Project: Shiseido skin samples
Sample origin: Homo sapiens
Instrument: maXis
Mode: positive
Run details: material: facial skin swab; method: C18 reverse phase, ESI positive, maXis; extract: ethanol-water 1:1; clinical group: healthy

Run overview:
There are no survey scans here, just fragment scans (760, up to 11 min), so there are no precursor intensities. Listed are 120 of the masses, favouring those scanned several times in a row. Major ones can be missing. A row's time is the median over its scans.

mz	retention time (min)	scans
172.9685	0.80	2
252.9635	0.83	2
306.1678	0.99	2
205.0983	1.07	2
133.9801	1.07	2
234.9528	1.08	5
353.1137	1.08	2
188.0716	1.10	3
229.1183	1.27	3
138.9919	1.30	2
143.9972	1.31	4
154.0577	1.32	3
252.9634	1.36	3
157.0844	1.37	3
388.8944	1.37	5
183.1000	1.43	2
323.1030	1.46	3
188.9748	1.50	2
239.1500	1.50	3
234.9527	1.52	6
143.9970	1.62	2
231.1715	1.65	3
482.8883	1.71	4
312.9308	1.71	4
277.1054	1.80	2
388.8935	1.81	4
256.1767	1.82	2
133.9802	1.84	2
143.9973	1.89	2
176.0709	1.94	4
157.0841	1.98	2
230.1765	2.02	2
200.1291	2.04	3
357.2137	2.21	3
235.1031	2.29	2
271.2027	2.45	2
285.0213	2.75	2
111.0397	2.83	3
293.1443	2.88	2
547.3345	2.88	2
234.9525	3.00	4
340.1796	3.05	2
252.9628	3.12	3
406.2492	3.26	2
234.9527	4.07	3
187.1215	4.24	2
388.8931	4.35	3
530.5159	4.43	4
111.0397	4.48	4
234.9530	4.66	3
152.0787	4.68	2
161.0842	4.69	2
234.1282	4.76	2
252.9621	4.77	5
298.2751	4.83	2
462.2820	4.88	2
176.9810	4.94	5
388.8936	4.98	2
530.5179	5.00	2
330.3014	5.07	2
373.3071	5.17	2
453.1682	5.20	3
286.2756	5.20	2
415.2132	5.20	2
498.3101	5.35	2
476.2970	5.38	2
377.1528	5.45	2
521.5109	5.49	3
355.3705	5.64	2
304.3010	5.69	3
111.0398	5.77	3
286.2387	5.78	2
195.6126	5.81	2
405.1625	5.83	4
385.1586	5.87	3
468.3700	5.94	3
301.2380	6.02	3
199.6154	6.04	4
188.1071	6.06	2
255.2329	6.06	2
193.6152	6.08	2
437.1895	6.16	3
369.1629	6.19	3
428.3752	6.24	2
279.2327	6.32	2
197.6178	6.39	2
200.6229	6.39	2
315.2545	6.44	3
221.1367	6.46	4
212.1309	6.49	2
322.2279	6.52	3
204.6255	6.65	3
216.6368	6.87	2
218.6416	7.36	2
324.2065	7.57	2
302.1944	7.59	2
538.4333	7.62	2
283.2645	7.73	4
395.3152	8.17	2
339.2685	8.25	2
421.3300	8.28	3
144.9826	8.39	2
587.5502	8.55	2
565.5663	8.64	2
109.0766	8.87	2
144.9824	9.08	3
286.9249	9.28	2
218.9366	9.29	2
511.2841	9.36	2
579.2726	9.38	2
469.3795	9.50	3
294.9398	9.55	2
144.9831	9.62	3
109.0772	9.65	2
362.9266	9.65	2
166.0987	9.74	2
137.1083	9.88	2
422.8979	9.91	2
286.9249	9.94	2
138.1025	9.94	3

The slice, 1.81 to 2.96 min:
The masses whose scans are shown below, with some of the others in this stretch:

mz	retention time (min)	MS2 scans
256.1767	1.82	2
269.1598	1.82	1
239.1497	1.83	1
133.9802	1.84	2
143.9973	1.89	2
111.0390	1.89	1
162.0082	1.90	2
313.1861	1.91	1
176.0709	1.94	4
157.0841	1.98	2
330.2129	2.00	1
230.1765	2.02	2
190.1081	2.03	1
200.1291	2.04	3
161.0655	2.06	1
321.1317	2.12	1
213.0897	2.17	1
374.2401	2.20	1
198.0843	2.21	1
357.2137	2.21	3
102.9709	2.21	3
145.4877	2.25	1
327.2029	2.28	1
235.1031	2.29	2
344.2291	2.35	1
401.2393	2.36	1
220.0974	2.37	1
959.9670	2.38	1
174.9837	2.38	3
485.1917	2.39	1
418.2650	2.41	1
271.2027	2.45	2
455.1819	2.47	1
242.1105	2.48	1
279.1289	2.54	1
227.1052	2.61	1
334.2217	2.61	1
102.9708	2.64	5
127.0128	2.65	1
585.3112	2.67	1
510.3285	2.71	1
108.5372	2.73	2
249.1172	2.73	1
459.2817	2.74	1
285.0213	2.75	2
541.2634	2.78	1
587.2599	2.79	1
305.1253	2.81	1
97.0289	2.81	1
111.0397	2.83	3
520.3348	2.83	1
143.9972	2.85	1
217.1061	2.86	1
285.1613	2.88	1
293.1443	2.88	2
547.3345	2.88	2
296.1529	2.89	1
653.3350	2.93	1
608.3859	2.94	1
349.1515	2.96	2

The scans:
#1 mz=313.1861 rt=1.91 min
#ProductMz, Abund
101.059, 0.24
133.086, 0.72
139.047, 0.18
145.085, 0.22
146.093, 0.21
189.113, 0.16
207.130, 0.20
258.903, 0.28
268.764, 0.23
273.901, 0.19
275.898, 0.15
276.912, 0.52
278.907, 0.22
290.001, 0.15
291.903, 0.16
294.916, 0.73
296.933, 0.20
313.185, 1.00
Composition C13H29O8+; not identified further. This scan alone may not settle the call. Some main peaks are unassigned, so the spectrum may be mixed.

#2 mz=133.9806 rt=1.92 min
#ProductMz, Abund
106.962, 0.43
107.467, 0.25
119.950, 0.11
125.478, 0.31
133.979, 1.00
Reads as inorganic or metal-containing ion. This scan alone may not settle the call.

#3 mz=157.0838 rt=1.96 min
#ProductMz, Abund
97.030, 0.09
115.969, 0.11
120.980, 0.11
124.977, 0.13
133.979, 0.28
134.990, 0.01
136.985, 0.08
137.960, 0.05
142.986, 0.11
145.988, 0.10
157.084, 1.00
Best ion formula, uncertain: C6H14NaO3+. This scan alone may not settle the call.

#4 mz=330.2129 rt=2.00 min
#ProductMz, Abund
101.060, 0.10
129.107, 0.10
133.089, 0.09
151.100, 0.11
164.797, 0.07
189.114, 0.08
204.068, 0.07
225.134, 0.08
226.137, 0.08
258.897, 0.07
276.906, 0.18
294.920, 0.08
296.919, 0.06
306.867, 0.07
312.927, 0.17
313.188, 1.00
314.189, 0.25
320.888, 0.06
Best ion formula, uncertain: C13H32NO8+. This ion alone may not settle the call.
Fragment ions:
- 101.060: C5H9O2+
- 225.134: C9H21O6+
- 313.188: C13H29O8+ (NH3 lost)

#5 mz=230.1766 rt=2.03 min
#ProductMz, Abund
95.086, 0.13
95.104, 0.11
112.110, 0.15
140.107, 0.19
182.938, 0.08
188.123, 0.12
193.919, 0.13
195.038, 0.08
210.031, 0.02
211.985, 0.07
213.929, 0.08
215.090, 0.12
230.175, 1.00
Composition C12H24NO3+; not identified further. This scan alone may not settle the call.

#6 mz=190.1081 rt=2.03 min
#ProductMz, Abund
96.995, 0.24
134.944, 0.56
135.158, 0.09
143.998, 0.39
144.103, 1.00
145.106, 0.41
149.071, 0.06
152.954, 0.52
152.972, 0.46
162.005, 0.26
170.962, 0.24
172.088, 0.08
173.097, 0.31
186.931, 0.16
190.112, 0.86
Best ion formula, uncertain: C8H16NO4+.

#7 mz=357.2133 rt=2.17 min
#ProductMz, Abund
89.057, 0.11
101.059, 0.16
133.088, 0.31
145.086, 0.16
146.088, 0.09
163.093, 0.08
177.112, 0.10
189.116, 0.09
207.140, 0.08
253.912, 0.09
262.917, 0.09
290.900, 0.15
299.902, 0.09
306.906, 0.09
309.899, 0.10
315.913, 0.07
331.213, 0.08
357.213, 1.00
Best ion formula, uncertain: C15H33O9+. This scan alone may not settle the call.

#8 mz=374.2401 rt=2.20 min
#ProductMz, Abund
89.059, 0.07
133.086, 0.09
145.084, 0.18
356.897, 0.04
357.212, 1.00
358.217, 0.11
Best ion formula, uncertain: C15H36NO9+. This ion alone may not settle the call.
Fragment ions:
- 89.059: C4H9O2+
- 133.086: C6H13O3+
- 357.212: C15H33O9+ (NH3 lost)

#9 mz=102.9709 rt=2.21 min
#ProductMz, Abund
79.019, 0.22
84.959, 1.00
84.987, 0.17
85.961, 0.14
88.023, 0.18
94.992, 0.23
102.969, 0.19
Reads as inorganic or metal-containing ion. This scan alone may not settle the call.

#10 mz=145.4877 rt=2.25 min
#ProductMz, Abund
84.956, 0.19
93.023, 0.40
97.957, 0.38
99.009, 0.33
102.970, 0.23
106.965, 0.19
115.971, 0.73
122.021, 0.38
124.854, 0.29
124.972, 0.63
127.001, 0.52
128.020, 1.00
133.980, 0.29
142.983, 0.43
Reads as inorganic or metal-containing ion. This scan alone may not settle the call.

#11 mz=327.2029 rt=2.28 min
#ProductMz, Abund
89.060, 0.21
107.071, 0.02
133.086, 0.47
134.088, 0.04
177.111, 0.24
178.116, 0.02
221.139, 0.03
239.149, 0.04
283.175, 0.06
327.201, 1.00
[M+H]+ of C14H30O8: heptaethylene glycol, OCCOCCOCCOCCOCCOCCOCCO. Class: Organooxygen compounds.
Fragment ions:
- 89.060: C4H9O2+ (*CCOCCO)
- 107.071: C4H11O3+ (*OCCOCCO)
- 133.086: C6H13O3+ (*CCOCCOCCO)
- 177.111: C8H17O4+ (*CCOCCOCCOCCO)
- 221.139: C10H21O5+ (*CCOCCOCCOCCOCCO)
- 239.149: C10H23O6+ (*OCCOCCOCCOCCOCCO)
- 283.175: C12H27O7+ (C2H4O lost)
- 327.201: precursor
Chance of each structure for C14H30O8 [M+H]+:
- heptaethylene glycol, OCCOCCOCCOCCOCCOCCOCCO: 0.96
- other: 0.04

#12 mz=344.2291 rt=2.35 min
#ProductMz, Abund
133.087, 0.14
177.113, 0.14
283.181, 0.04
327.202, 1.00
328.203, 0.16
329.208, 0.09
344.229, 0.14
Appears at about the same time as scan 11, and together they fit one molecule, C14H30O8, as [M+H]+ there and [M+NH4]+ here. [M+NH4]+ of C14H30O8, probably heptaethylene glycol, OCCOCCOCCOCCOCCOCCOCCO. Class: Organooxygen compounds. This scan alone may not settle the call.
Fragment ions:
- 133.087: C6H13O3+ (*CCOCCOCCO)
- 177.113: C8H17O4+ (*CCOCCOCCOCCO)
- 327.202: C14H31O8+ (NH3 lost)
- 344.229: precursor
Chance of each structure for C14H30O8 [M+NH4]+:
- heptaethylene glycol, OCCOCCOCCOCCOCCOCCOCCO: 0.90
- other: 0.10

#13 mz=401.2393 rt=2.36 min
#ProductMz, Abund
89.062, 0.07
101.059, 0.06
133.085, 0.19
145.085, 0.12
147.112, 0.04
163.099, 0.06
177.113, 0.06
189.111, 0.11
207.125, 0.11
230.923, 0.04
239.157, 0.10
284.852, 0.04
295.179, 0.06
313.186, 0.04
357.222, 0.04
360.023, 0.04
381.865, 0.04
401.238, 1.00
C17H37O10+; most likely C17H36O10 as [M+H]+. No structure assigned.

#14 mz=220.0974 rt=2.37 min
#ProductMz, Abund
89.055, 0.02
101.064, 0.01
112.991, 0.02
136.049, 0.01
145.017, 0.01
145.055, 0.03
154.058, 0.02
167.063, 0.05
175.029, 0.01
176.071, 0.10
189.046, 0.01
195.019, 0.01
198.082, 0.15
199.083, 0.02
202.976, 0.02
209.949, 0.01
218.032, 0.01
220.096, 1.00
Best ion formula, uncertain: C12H14NO3+. This scan alone may not settle the call.

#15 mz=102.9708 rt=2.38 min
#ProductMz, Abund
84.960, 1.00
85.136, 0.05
Reads as inorganic or metal-containing ion. This scan alone may not settle the call.

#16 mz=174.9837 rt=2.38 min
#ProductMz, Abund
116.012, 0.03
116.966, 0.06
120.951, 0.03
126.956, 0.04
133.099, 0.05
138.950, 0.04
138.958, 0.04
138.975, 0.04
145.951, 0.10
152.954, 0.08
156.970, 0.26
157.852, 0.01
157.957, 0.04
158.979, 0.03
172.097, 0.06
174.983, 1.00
Reads as inorganic or metal-containing ion. This scan alone may not settle the call.

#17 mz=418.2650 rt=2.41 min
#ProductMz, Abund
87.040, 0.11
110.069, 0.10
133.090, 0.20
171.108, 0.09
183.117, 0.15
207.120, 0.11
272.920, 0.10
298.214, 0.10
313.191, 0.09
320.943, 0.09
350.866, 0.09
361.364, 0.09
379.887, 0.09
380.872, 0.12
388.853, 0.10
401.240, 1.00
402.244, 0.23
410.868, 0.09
Appears at about the same time as scan 13, and the two masses fit one molecule, C17H36O10, as [M+H]+ there and [M+NH4]+ here. The ion is then C17H40NO10+.
Fragment ions:
- 183.117: C14H15+
- 401.240: C17H37O10+ (NH3 lost)

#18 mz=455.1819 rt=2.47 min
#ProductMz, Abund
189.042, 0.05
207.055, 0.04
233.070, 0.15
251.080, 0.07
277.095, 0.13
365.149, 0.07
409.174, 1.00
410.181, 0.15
Reads as metal adduct ion.

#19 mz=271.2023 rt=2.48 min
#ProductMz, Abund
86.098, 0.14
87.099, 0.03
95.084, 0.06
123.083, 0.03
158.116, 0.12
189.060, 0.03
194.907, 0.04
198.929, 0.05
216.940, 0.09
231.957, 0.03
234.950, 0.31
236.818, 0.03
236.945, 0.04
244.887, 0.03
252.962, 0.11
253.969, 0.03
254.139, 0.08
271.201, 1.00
Composition C14H27N2O3+; not identified further. This scan alone may not settle the call.

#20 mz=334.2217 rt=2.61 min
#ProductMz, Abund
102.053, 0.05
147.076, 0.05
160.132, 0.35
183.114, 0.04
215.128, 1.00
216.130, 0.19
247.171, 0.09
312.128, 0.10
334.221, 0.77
Ranked ion formulas (unconfirmed): C16H32NO6+, score 0.40.

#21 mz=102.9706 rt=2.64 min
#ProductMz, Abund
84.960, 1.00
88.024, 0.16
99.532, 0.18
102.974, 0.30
Reads as inorganic or metal-containing ion. This scan alone may not settle the call.

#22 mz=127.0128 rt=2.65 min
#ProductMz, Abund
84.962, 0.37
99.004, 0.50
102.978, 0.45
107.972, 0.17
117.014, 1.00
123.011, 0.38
Reads as inorganic or metal-containing ion. This scan alone may not settle the call.

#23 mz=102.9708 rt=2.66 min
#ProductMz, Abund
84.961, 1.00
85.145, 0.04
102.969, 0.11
Reads as inorganic or metal-containing ion. This scan alone may not settle the call.

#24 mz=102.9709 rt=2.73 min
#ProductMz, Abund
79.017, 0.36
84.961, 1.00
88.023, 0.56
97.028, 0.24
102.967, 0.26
Reads as inorganic or metal-containing ion. This scan alone may not settle the call.

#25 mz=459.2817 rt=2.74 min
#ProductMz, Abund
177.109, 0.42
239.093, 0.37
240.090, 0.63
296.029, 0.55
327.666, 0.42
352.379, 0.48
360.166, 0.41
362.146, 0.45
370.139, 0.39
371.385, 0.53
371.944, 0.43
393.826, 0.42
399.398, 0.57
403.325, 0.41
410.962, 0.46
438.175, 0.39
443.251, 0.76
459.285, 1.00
Best ion formula, uncertain: C20H43O11+. This scan alone may not settle the call. Some main peaks are unassigned, so the spectrum may be mixed.

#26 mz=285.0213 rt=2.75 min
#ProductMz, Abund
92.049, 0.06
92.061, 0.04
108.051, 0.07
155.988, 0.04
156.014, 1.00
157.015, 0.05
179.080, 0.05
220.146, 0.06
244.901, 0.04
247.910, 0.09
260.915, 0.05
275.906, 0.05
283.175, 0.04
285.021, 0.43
Composition C10H10ClN4O2S+; not identified further. Some main peaks are unassigned, so the spectrum may be mixed.

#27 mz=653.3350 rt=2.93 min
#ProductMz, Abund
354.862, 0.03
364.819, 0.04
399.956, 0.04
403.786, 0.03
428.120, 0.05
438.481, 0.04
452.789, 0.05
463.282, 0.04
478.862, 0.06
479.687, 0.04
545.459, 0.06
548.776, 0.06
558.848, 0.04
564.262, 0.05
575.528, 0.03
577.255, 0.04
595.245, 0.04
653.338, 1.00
Best ion formula, uncertain: C28H54NaO15+. This ion alone may not settle the call.

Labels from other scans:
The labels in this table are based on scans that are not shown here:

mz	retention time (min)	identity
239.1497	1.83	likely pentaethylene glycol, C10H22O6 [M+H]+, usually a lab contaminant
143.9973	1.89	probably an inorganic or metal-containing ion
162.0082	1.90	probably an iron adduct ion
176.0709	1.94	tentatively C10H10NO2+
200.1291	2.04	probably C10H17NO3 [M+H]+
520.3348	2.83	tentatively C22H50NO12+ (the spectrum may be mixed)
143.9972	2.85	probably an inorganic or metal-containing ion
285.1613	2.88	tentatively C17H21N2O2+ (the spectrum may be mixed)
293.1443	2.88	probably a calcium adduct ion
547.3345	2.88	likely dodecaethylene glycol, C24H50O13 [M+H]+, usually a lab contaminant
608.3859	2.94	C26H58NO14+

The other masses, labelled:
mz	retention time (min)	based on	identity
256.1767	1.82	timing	probably [M+NH4]+ of the molecule that gives 239.1497 (likely pentaethylene glycol), usually a lab contaminant
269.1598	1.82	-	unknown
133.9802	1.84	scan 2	probably an inorganic or metal-containing ion
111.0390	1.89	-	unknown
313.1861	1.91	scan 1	probably C13H29O8+ (the spectrum may be mixed)
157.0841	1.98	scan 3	tentatively C6H14NaO3+
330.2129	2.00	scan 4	tentatively C13H32NO8+
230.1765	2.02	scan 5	probably C12H24NO3+
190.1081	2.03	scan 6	tentatively C8H16NO4+
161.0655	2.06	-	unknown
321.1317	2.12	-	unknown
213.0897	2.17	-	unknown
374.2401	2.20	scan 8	tentatively C15H36NO9+
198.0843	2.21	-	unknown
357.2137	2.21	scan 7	tentatively C15H33O9+
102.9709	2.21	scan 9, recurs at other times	probably an inorganic or metal-containing ion (perhaps background, or a peak's tail)
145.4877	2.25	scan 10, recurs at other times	probably an inorganic or metal-containing ion (perhaps background, or a peak's tail)
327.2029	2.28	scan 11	heptaethylene glycol, C14H30O8 [M+H]+, usually a lab contaminant
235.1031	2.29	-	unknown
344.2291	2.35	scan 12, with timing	probably [M+NH4]+ of the molecule that gives 327.2029 (heptaethylene glycol), usually a lab contaminant
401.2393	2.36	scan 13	probably C17H36O10 [M+H]+
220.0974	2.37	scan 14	tentatively C12H14NO3+
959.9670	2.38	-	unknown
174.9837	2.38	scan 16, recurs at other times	probably an inorganic or metal-containing ion (perhaps background, or a peak's tail)
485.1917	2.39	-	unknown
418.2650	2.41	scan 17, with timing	probably [M+NH4]+ of the molecule that gives 401.2393 (C17H36O10)
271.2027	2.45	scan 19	probably C14H27N2O3+
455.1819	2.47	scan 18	probably a metal adduct ion
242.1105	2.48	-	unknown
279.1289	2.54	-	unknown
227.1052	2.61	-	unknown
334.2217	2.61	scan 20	unknown
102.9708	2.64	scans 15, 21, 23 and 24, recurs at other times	probably an inorganic or metal-containing ion (perhaps background, or a peak's tail)
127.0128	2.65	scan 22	probably an inorganic or metal-containing ion
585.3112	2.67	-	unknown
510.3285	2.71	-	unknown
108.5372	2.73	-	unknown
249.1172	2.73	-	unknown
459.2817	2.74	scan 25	tentatively C20H43O11+ (the spectrum may be mixed), in a PEG-type series, so probably a contaminant
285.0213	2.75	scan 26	probably C10H10ClN4O2S+ (the spectrum may be mixed)
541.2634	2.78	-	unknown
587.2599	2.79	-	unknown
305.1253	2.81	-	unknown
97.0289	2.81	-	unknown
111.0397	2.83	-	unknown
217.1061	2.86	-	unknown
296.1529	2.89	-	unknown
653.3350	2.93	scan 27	tentatively C28H54NaO15+
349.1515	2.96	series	likely a PEG-type polymer or detergent, in a series 44.026 Da apart in neutral mass

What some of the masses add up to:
- At 1.83 min, 2 masses probably come from one molecule, likely pentaethylene glycol (C10H22O6), usually a lab contaminant: 239.1497 [M+H]+ and 256.1767 [M+NH4]+.
- At 2.28 min, 2 masses probably come from one molecule, heptaethylene glycol (C14H30O8), usually a lab contaminant: 327.2029 [M+H]+ and 344.2291 [M+NH4]+.
- At 2.36 min, 2 masses probably come from one molecule, C17H36O10: 401.2393 [M+H]+ and 418.2650 [M+NH4]+.